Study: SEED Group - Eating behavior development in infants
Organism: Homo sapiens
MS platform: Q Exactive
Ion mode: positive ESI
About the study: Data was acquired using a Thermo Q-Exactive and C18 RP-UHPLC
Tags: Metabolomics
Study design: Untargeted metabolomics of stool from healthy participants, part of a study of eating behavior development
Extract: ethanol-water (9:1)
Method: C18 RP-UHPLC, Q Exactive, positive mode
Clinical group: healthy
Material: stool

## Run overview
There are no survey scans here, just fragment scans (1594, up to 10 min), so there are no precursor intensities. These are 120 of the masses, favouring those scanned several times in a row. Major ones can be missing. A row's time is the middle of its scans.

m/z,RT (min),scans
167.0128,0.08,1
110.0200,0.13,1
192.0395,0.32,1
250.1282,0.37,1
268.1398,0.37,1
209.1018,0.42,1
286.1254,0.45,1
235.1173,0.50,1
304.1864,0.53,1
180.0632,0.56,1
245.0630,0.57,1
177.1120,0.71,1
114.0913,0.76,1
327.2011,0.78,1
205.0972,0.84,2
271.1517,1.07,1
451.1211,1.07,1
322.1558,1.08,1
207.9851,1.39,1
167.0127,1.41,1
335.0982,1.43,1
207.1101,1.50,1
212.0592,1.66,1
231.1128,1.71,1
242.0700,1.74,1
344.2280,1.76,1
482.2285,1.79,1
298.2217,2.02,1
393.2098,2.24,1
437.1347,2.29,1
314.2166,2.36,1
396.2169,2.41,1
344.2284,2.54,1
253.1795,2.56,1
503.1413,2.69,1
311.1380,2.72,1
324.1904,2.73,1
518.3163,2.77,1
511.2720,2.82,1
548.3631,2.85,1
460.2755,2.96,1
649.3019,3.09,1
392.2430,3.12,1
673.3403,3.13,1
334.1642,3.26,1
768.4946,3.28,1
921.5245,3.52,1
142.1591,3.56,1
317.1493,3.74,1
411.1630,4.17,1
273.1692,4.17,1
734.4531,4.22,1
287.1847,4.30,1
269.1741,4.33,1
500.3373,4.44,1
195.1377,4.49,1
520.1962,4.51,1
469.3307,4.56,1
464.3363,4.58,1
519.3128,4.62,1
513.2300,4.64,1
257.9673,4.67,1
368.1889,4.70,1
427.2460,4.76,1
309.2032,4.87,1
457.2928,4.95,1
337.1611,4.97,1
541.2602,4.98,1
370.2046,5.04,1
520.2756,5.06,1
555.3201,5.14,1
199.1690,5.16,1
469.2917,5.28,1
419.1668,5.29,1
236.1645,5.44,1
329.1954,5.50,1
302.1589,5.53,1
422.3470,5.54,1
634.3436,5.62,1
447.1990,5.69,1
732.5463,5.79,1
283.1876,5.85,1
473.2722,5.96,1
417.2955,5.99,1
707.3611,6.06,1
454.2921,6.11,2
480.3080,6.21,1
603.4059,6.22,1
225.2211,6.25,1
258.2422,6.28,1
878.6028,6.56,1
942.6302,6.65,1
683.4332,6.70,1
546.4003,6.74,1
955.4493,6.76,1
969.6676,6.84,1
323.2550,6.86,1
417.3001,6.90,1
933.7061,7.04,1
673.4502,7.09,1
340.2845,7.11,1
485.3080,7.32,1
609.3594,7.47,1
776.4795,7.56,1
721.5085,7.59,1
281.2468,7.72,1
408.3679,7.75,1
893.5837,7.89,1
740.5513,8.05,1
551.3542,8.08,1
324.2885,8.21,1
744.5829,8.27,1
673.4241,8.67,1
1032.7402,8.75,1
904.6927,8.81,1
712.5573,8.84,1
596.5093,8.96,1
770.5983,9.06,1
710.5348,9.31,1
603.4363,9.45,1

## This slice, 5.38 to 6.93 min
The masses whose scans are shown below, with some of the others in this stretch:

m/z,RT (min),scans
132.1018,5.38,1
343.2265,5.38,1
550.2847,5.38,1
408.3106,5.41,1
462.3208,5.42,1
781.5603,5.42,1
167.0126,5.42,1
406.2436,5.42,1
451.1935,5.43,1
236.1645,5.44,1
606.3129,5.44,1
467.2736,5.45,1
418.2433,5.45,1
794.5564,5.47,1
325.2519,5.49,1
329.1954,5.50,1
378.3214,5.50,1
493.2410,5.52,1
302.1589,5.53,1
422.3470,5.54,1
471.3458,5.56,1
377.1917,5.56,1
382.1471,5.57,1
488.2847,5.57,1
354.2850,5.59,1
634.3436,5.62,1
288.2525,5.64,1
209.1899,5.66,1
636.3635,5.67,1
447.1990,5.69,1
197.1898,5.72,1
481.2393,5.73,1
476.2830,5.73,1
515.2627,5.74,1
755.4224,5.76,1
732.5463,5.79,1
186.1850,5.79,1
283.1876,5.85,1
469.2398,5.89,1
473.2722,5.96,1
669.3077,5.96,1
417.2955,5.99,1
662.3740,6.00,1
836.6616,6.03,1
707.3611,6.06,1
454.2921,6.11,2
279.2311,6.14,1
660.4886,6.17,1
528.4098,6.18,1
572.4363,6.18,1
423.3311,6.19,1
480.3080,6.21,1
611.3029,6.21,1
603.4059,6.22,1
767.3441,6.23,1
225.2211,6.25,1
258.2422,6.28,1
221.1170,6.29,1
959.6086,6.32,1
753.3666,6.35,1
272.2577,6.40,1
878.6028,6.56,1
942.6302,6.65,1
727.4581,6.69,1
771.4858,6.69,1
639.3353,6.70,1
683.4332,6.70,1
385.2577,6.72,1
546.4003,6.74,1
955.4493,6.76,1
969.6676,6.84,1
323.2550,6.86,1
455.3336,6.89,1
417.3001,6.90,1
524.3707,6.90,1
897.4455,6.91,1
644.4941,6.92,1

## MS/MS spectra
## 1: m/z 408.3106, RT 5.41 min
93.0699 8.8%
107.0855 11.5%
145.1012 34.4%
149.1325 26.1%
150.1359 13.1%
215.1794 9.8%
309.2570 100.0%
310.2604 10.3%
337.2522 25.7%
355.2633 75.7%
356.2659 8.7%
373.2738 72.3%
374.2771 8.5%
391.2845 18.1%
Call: Tentative: 12-Ketolithocholic acid (C24H38O4, [M+NH4]+), CC(CCC(=O)O)C1CCC2C3CCC4CC(O)CCC4(C)C3CC(=O)C12C, or a close isomer.
Fragment ions:
- m/z 391.2845 C24H39O4+ (NH3 lost)
- m/z 373.2738 C24H37O3+ (H2O + NH3 lost)
- m/z 355.2633 C24H35O2+ (2 H2O + NH3 lost)
- m/z 337.2522 C24H33O+
- m/z 309.2570 C23H33+
- m/z 215.1794 C16H23+ (C8H19NO4 lost)
- m/z 149.1325 C11H17+
- m/z 145.1012 C11H13+
- m/z 107.0855 C8H11+
- m/z 93.0699 C7H9+

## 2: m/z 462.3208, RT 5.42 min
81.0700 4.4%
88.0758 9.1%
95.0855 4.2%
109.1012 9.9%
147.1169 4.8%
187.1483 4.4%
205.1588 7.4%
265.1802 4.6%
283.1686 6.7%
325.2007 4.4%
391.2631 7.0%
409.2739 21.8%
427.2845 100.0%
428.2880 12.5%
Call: Ion C27H44NO5+, likely [M+NH4]+ of C27H40O5; structure open. (p = 0.95).
Fragment ions:
- m/z 427.2845 C27H39O4+ (H2O + NH3 lost)
- m/z 409.2739 C27H37O3+ (2 H2O + NH3 lost)
- m/z 391.2631 C27H35O2+
- m/z 325.2007 C18H29O5+ (C9H15N lost)
- m/z 265.1802 C16H25O3+ (C11H19NO2 lost)
- m/z 205.1588 C14H21O+
- m/z 187.1483 C14H19+
- m/z 147.1169 C11H15+
- m/z 109.1012 C8H13+
- m/z 95.0855 C7H11+
- m/z 81.0700 C6H9+

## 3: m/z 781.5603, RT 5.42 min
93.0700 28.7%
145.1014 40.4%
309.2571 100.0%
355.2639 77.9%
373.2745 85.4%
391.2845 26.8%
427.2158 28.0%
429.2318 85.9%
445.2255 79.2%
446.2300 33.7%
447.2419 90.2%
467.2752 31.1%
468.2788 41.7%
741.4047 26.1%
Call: Comes out with scan 1, and the two masses fit one molecule, C24H38O4, as [M+NH4]+ there and [2M+H]+ here. That would make the ion C48H77O8+.
Fragment ions:
- m/z 391.2845 C24H39O4+
- m/z 373.2745 C24H37O3+
- m/z 355.2639 C24H35O2+
- m/z 309.2571 C23H33+
- m/z 145.1014 C11H13+
- m/z 93.0700 C7H9+

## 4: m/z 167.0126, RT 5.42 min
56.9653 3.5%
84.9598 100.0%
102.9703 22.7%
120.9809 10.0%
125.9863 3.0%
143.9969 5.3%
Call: Reads as calcium adduct ion (CaC5H7N2O2+). (p = 0.89)

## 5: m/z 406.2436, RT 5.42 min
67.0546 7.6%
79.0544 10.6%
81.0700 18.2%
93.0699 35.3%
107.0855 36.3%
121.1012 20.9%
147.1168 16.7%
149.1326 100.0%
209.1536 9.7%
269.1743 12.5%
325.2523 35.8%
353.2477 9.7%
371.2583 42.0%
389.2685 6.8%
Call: Tentative composition C19H36NO8+. (p = 0.59).
Fragment ions:
- m/z 269.1743 C15H25O4+ (C4H11NO4 lost)
- m/z 209.1536 C13H21O2+ (C6H15NO6 lost)
- m/z 149.1326 C11H17+
- m/z 147.1168 C11H15+
- m/z 121.1012 C9H13+
- m/z 107.0855 C8H11+
- m/z 93.0699 C7H9+
- m/z 81.0700 C6H9+
- m/z 79.0544 C6H7+
- m/z 67.0546 C5H7+

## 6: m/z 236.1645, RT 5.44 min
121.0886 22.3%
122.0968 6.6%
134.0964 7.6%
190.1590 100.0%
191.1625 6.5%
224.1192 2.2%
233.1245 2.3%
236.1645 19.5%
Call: Ion C14H22NO2+, likely [M+H]+ of C14H21NO2; structure open. (p = 0.99). Class: Carboxylic acids and derivatives.
Fragment ions:
- m/z 236.1645 C14H22NO2+ precursor
- m/z 190.1590 C13H20N+ (CH2O2 lost)
- m/z 134.0964 C9H12N+ (C5H10O2 lost)
- m/z 122.0968 C8H12N+ (C6H10O2 lost)
- m/z 121.0886 C8H11N+•
Structure candidates for C14H21NO2 [M+H]+, most likely first:
- 2-(2,6-dimethylanilino)-4-methylpentanoic acid, Cc1cccc(C)c1NC(CC(C)C)C(=O)O (11%)
- 2-(3,5-dimethylanilino)-4-methylpentanoic acid, Cc1cc(C)cc(NC(CC(C)C)C(=O)O)c1 (6%)
- not listed (83%)

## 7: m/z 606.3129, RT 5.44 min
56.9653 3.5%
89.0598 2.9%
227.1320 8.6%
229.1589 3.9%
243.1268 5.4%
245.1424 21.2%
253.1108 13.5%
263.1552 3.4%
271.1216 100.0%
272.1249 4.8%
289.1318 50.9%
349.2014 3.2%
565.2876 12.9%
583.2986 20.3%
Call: Tentative composition C28H48NO13+. A better scan would help confirm this. (p = 0.86).
Fragment ions:
- m/z 565.2876 C26H45O13+ (C2H3N lost)
- m/z 289.1318 C16H19NO4+•
- m/z 271.1216 C16H17NO3+•
- m/z 253.1108 C16H15NO2+•
- m/z 245.1424 C15H19NO2+•

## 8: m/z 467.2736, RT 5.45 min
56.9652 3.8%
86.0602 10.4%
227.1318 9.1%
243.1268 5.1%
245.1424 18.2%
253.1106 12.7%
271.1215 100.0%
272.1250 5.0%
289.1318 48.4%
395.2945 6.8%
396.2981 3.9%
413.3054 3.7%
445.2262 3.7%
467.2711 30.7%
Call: Tentative composition C27H40NaO5+. Another ion of the same compound would help confirm this. Some main peaks are unassigned, so the spectrum may be mixed.

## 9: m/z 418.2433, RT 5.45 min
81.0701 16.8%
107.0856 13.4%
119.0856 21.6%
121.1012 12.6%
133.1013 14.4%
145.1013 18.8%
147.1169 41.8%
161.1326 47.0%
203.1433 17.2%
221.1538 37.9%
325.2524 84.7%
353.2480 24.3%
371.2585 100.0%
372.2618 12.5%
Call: Ion C20H36NO8+, likely [M+NH4]+ of C20H32O8; structure open. (p = 0.96).
Fragment ions:
- m/z 221.1538 C14H21O2+ (C6H15NO6 lost)
- m/z 203.1433 C14H19O+
- m/z 161.1326 C12H17+
- m/z 147.1169 C11H15+
- m/z 145.1013 C11H13+
- m/z 121.1012 C9H13+
- m/z 119.0856 C9H11+
- m/z 107.0856 C8H11+
- m/z 81.0701 C6H9+

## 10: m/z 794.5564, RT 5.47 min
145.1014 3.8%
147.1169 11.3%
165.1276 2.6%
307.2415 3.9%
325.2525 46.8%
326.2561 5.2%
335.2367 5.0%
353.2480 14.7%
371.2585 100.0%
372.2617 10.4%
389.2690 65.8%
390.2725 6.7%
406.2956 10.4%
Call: Ion C48H76NO8+, likely [2M+NH4]+ of C24H36O4; structure open. Another ion of the same compound would help confirm this. (p = 0.90).
Fragment ions:
- m/z 406.2956 C24H40NO4+
- m/z 389.2690 C24H37O4+
- m/z 371.2585 C24H35O3+
- m/z 353.2480 C24H33O2+
- m/z 335.2367 C24H31O+
- m/z 325.2525 C23H33O+
- m/z 147.1169 C11H15+

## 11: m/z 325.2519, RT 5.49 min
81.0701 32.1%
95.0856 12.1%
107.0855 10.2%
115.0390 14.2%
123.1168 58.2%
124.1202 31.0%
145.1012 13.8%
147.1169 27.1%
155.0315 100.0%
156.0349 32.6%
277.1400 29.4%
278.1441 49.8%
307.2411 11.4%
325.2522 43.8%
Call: Precursor loses H2O to 307.2411. By mass alone: 147.1169 C11H15+, 145.1012 C11H13+, 123.1168 C9H15+, 115.0390 C5H7O3+, 107.0855 C8H11+, 95.0856 C7H11+, 81.0701 C6H9+.

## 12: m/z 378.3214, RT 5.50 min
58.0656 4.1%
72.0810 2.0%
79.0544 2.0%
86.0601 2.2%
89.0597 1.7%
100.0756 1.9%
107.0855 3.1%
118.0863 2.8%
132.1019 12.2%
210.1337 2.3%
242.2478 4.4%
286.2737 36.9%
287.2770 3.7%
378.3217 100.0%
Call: The ion is C20H44NO5+. (p = 0.97).
Fragment ions:
- m/z 378.3217 C20H44NO5+ precursor
- m/z 286.2737 C17H36NO2+ (C3H8O3 lost)
- m/z 242.2478 C15H32NO+ (C5H12O4 lost)
- m/z 210.1337 C8H20NO5+ (C12H24 lost)
- m/z 132.1019 C6H14NO2+
- m/z 118.0863 C5H12NO2+
- m/z 107.0855 C8H11+
- m/z 100.0756 C5H10NO+
- m/z 86.0601 C4H8NO+
- m/z 79.0544 C6H7+
- m/z 72.0810 C4H10N+
- m/z 58.0656 C3H8N+

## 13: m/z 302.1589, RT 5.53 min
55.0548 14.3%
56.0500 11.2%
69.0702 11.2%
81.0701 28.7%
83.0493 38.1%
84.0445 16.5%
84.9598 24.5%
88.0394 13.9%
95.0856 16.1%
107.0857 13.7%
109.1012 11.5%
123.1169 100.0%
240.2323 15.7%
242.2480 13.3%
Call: The ion is C14H24NO6+. (p = 0.96).
Fragment ions:
- m/z 123.1169 C9H15+ (C5H9NO6 lost)
- m/z 109.1012 C8H13+ (C6H11NO6 lost)
- m/z 107.0857 C8H11+ (C6H13NO6 lost)
- m/z 95.0856 C7H11+
- m/z 88.0394 C3H6NO2+
- m/z 84.0445 C4H6NO+
- m/z 83.0493 C5H7O+
- m/z 81.0701 C6H9+
- m/z 69.0702 C5H9+
- m/z 56.0500 C3H6N+
- m/z 55.0548 C4H7+

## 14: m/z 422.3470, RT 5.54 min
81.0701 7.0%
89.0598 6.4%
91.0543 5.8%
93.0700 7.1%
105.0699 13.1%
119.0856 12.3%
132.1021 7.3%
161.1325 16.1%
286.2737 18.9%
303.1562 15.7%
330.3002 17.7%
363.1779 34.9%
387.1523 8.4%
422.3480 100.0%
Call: The ion is C22H48NO6+. A better scan would help confirm this. (p = 0.94).
Fragment ions:
- m/z 422.3480 C22H48NO6+ precursor
- m/z 330.3002 C19H40NO3+ (C3H8O3 lost)
- m/z 286.2737 C17H36NO2+ (C5H12O4 lost)
- m/z 161.1325 C12H17+
- m/z 132.1021 C6H14NO2+
- m/z 119.0856 C9H11+
- m/z 105.0699 C8H9+
- m/z 93.0700 C7H9+
- m/z 91.0543 C7H7+
- m/z 81.0701 C6H9+
Structure candidates for C22H48NO6 [M]+, most likely first:
- CCCCCCCCCCCC[N+](CCOCCO)(CC(O)CO)CC(O)CO (in silico) (13%)
- not listed (87%)

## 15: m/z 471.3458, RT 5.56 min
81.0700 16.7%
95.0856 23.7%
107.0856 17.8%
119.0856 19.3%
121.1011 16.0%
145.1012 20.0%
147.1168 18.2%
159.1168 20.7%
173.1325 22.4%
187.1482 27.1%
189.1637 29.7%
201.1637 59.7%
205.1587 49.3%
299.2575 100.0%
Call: The ion is C30H47O4+. (p = 1.00).
Fragment ions:
- m/z 299.2575 C18H35O3+ (C12H12O lost)
- m/z 205.1587 C14H21O+
- m/z 201.1637 C15H21+
- m/z 189.1637 C14H21+
- m/z 187.1482 C14H19+
- m/z 173.1325 C13H17+
- m/z 159.1168 C12H15+
- m/z 147.1168 C11H15+
- m/z 145.1012 C11H13+
- m/z 121.1011 C9H13+
- m/z 119.0856 C9H11+
- m/z 107.0856 C8H11+
- m/z 95.0856 C7H11+
- m/z 81.0700 C6H9+

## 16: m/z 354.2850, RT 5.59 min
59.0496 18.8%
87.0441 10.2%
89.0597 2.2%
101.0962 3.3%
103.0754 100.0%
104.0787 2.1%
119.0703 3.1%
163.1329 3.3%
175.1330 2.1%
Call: Ion C17H40NO6+, likely [M+NH4]+ of C17H36O6; structure open. (p = 0.95).
Fragment ions:
- m/z 103.0754 C5H11O2+
- m/z 87.0441 C4H7O2+
- m/z 59.0496 C3H7O+
Structure candidates for C17H36O6 [M+NH4]+, most likely first:
- CCCCOCCOCCOCOCCOCCOCCCC (25%)
- not listed (75%)

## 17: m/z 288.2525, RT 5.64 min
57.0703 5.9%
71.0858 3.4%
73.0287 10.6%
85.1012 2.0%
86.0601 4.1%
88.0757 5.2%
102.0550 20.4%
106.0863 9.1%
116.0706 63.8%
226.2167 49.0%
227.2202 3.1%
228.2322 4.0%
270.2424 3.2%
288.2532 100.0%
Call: The ion is C16H34NO3+. (p = 0.99).
Fragment ions:
- m/z 288.2532 C16H34NO3+ precursor
- m/z 270.2424 C16H32NO2+ (H2O lost)
- m/z 228.2322 C14H30NO+ (C2H4O2 lost)
- m/z 226.2167 C14H28NO+ (C2H6O2 lost)
- m/z 116.0706 C5H10NO2+ (C11H24O lost)
- m/z 106.0863 C4H12NO2+ (C12H22O lost)
- m/z 102.0550 C4H8NO2+ (C12H26O lost)
- m/z 88.0757 C4H10NO+
- m/z 86.0601 C4H8NO+
- m/z 73.0287 C3H5O2+
- m/z 71.0858 C5H11+
- m/z 57.0703 C4H9+

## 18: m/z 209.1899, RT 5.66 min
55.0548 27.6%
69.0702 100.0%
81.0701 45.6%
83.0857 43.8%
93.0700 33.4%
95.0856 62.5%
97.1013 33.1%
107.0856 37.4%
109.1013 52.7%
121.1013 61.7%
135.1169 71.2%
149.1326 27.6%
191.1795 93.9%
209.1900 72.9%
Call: The ion is C14H25O+. (p = 1.00).
Fragment ions:
- m/z 209.1900 C14H25O+ precursor
- m/z 191.1795 C14H23+ (H2O lost)
- m/z 149.1326 C11H17+ (C3H8O lost)
- m/z 135.1169 C10H15+ (C4H10O lost)
- m/z 121.1013 C9H13+ (C5H12O lost)
- m/z 109.1013 C8H13+ (C6H12O lost)
- m/z 107.0856 C8H11+ (C6H14O lost)
- m/z 97.1013 C7H13+ (C7H12O lost)
- m/z 95.0856 C7H11+ (C7H14O lost)
- m/z 93.0700 C7H9+ (C7H16O lost)
- m/z 83.0857 C6H11+ (C8H14O lost)
- m/z 81.0701 C6H9+ (C8H16O lost)
- m/z 69.0702 C5H9+ (C9H16O lost)
- m/z 55.0548 C4H7+ (C10H18O lost)

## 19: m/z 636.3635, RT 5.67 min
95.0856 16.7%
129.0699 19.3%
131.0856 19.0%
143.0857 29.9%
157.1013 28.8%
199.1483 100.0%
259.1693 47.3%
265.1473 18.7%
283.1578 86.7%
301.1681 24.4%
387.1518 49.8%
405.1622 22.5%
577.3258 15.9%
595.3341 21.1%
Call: By mass alone: 157.1013 C12H13+, 143.0857 C11H11+, 131.0856 C10H11+, 129.0699 C10H9+, 95.0856 C7H11+.

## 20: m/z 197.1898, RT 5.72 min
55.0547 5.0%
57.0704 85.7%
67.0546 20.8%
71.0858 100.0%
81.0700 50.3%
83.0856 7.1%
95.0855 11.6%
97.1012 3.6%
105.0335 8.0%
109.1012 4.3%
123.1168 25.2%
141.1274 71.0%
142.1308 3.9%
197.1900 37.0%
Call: Ion C13H25O+, likely [M+H]+ of C13H24O; structure open. (p = 0.71).
Fragment ions:
- m/z 197.1900 C13H25O+ precursor
- m/z 141.1274 C9H17O+ (C4H8 lost)
- m/z 123.1168 C9H15+ (C4H10O lost)
- m/z 109.1012 C8H13+ (C5H12O lost)
- m/z 95.0855 C7H11+ (C6H14O lost)
- m/z 83.0856 C6H11+ (C7H14O lost)
- m/z 81.0700 C6H9+ (C7H16O lost)
- m/z 71.0858 C5H11+ (C8H14O lost)
- m/z 67.0546 C5H7+ (C8H18O lost)
- m/z 57.0704 C4H9+ (C9H16O lost)
- m/z 55.0547 C4H7+ (C9H18O lost)

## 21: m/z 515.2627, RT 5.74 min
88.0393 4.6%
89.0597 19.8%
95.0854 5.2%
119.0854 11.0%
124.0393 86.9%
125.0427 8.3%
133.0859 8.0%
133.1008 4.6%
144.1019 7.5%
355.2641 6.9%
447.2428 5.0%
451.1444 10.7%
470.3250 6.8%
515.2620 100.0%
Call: By mass alone: 124.0393 C6H6NO2+, 119.0854 C9H11+, 95.0854 C7H11+, 89.0597 C4H9O2+, 88.0393 C3H6NO2+. Commonly read as 89.0597 (polyethylene glycol unit), though other structures fit.

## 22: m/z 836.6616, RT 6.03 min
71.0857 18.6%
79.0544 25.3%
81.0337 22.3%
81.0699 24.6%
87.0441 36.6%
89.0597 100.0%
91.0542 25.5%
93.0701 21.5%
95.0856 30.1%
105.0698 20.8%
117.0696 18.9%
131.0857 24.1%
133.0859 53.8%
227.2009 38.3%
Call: By mass alone: 131.0857 C10H11+, 117.0696 C9H9+, 105.0698 C8H9+, 95.0856 C7H11+, 93.0701 C7H9+, 91.0542 C7H7+, 89.0597 C4H9O2+, 87.0441 C4H7O2+, 81.0699 C6H9+, 81.0337 C5H5O+, 79.0544 C6H7+, 71.0857 C5H11+. Commonly read as 91.0542 (benzyl or tropylium), 89.0597 (polyethylene glycol unit), though other structures fit.

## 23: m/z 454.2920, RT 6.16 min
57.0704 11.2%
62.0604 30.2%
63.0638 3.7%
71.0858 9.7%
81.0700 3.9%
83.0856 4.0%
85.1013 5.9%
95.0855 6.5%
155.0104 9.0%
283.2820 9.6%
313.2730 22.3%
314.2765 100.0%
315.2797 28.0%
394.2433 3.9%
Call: The ion is C21H45NO7P+.

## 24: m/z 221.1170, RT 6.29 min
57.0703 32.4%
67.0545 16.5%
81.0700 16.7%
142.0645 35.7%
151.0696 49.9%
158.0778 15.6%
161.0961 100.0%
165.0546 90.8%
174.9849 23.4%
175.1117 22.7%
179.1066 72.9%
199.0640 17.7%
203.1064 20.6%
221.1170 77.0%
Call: Ion C13H17O3+, likely [M+H]+ of C13H16O3; structure open. (p = 0.74).
Fragment ions:
- m/z 221.1170 C13H17O3+ precursor
- m/z 203.1064 C13H15O2+ (H2O lost)
- m/z 179.1066 C11H15O2+ (C2H2O lost)
- m/z 175.1117 C12H15O+ (CH2O2 lost)
- m/z 165.0546 C9H9O3+ (C4H8 lost)
- m/z 161.0961 C11H13O+ (C2H4O2 lost)
- m/z 81.0700 C6H9+ (C7H8O3 lost)
- m/z 67.0545 C5H7+ (C8H10O3 lost)
- m/z 57.0703 C4H9+ (C9H8O3 lost)

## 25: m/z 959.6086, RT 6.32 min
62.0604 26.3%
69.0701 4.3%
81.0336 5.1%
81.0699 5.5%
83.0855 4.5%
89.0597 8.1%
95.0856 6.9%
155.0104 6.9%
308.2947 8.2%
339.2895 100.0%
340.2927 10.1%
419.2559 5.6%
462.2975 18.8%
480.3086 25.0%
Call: Tentative composition C46H93N2O14P2+. (p = 0.78).
Fragment ions:
- m/z 462.2975 C23H45NO6P+
- m/z 339.2895 C21H39O3+
- m/z 308.2947 C20H38NO+
- m/z 155.0104 C3H8O5P+
- m/z 95.0856 C7H11+
- m/z 89.0597 C4H9O2+
- m/z 83.0855 C6H11+
- m/z 81.0699 C6H9+
- m/z 81.0336 C5H5O+
- m/z 69.0701 C5H9+
- m/z 62.0604 C2H8NO+

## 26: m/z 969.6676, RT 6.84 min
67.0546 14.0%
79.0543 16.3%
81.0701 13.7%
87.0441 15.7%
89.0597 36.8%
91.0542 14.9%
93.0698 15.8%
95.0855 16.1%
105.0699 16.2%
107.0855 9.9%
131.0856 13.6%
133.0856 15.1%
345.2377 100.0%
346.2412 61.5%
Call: The ion is C48H98NaO17+. Another ion of the same compound would help confirm this. (p = 0.93).
Fragment ions:
- m/z 131.0856 C10H11+
- m/z 107.0855 C8H11+
- m/z 105.0699 C8H9+
- m/z 95.0855 C7H11+
- m/z 93.0698 C7H9+
- m/z 91.0542 C7H7+
- m/z 89.0597 C4H9O2+
- m/z 87.0441 C4H7O2+
- m/z 81.0701 C6H9+
- m/z 79.0543 C6H7+
- m/z 67.0546 C5H7+

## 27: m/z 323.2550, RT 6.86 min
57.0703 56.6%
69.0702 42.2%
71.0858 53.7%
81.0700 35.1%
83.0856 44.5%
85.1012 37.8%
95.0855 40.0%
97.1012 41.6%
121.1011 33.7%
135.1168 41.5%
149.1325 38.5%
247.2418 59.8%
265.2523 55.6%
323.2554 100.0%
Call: Tentative composition C18H36NaO3+. (p = 0.85).
Fragment ions:
- m/z 323.2554 C18H36NaO3+ precursor
- m/z 265.2523 C18H33O+
- m/z 247.2418 C18H31+
- m/z 149.1325 C11H17+
- m/z 135.1168 C10H15+
- m/z 121.1011 C9H13+
- m/z 97.1012 C7H13+
- m/z 95.0855 C7H11+
- m/z 85.1012 C6H13+
- m/z 83.0856 C6H11+
- m/z 81.0700 C6H9+
- m/z 71.0858 C5H11+
- m/z 69.0702 C5H9+
- m/z 57.0703 C4H9+

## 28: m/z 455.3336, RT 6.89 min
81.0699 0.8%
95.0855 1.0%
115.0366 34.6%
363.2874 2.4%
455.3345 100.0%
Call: Ion C24H48NaO6+, likely [M+Na]+ of C24H48O6; structure open. (p = 1.00).
Fragment ions:
- m/z 455.3345 C24H48NaO6+ precursor
- m/z 115.0366 C3H8NaO3+

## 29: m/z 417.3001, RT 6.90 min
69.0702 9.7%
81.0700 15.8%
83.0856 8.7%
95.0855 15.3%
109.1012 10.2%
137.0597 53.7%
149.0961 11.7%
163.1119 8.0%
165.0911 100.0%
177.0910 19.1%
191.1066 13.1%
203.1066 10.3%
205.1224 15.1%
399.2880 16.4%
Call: Tentative composition C26H41O4+. (p = 0.76).
Fragment ions:
- m/z 399.2880 C26H39O3+ (H2O lost)
- m/z 205.1224 C13H17O2+
- m/z 203.1066 C13H15O2+
- m/z 191.1066 C12H15O2+
- m/z 177.0910 C11H13O2+
- m/z 165.0911 C10H13O2+
- m/z 163.1119 C11H15O+
- m/z 149.0961 C10H13O+
- m/z 137.0597 C8H9O2+
- m/z 109.1012 C8H13+
- m/z 95.0855 C7H11+
- m/z 83.0856 C6H11+
- m/z 81.0700 C6H9+
- m/z 69.0702 C5H9+

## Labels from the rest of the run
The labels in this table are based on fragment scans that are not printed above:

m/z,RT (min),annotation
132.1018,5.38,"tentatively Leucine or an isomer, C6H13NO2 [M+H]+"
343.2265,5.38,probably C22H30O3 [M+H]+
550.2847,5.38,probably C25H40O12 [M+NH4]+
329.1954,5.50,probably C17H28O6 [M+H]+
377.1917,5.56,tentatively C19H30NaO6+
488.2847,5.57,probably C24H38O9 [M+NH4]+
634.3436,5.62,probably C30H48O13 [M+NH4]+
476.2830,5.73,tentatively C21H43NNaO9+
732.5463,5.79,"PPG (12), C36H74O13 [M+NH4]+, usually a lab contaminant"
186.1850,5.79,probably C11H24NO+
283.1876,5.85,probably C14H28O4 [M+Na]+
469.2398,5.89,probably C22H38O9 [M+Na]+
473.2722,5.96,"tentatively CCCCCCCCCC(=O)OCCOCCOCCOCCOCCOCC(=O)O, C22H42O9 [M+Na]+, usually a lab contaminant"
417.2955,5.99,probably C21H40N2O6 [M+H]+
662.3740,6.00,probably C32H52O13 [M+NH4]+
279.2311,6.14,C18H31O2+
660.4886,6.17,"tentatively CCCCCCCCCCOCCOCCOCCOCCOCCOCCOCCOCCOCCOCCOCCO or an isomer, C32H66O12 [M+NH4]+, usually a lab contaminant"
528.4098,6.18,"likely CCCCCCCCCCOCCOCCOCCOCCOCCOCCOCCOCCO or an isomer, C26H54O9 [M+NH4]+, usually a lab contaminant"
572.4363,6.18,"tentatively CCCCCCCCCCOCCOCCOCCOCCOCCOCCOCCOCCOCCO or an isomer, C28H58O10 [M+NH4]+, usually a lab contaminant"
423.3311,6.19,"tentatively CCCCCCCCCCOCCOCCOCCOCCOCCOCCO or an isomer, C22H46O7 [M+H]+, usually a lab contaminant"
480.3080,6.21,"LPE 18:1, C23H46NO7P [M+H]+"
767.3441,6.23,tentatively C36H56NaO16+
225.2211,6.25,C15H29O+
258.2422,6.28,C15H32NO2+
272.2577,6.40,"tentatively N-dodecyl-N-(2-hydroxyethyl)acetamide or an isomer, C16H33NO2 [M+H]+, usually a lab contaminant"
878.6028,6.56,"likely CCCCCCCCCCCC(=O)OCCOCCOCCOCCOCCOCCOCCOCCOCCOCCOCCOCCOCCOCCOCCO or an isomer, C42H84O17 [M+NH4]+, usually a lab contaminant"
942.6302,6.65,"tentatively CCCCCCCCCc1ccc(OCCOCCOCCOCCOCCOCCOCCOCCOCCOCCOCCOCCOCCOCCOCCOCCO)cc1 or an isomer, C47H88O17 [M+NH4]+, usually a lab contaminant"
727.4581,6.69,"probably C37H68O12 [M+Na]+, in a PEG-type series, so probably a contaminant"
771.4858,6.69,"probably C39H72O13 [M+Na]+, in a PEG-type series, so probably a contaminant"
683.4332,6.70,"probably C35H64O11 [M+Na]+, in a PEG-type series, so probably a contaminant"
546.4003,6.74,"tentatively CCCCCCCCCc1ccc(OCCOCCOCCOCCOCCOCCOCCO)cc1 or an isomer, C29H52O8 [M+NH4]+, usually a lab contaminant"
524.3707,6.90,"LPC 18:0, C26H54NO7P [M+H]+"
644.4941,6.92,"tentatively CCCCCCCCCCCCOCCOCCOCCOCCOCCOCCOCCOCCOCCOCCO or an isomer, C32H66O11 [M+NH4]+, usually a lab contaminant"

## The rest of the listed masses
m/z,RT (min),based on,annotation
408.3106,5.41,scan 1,"tentatively 12-Ketolithocholic acid or an isomer, C24H38O4 [M+NH4]+"
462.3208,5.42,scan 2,probably C27H40O5 [M+NH4]+
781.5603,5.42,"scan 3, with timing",probably [2M+H]+ of the molecule that gives 408.3106 (tentatively 12-Ketolithocholic acid or an isomer)
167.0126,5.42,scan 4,probably a calcium adduct ion
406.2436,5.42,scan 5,tentatively C19H36NO8+
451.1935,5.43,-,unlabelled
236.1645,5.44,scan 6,probably C14H21NO2 [M+H]+
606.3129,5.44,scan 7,tentatively C28H48NO13+
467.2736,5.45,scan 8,tentatively C27H40NaO5+ (the spectrum may be mixed)
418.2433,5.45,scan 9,probably C20H32O8 [M+NH4]+
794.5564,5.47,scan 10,probably C24H36O4 [2M+NH4]+
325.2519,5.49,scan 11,unlabelled
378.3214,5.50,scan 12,C20H44NO5+
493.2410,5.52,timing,probably [M+Na]+ of the molecule that gives 488.2847 (C24H38O9)
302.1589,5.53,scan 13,C14H24NO6+
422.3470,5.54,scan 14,probably C22H48NO6+
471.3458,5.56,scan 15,C30H47O4+
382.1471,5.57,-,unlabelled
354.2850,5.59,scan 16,probably C17H36O6 [M+NH4]+
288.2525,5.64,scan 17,C16H34NO3+
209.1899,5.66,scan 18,C14H25O+
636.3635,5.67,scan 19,unlabelled
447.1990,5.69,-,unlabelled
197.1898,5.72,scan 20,probably C13H24O [M+H]+
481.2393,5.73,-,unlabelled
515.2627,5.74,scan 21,unlabelled
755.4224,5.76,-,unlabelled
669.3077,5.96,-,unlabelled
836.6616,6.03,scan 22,unlabelled
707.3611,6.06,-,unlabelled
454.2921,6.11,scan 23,probably C21H45NO7P+
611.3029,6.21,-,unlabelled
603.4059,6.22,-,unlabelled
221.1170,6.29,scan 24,probably C13H16O3 [M+H]+
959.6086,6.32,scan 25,tentatively C46H93N2O14P2+
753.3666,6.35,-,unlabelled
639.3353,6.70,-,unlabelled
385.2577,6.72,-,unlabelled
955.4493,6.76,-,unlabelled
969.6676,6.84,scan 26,probably C48H98NaO17+
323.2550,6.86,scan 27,tentatively C18H36NaO3+
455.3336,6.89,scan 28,probably C24H48O6 [M+Na]+
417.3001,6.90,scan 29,tentatively C26H41O4+
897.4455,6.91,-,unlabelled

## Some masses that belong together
- At 5.41 min, 2 masses probably come from one molecule, tentatively 12-Ketolithocholic acid or an isomer (C24H38O4): 408.3106 [M+NH4]+ and 781.5603 [2M+H]+.
- At 5.57 min, 2 masses probably come from one molecule, C24H38O9: 488.2847 [M+NH4]+ and 493.2410 [M+Na]+.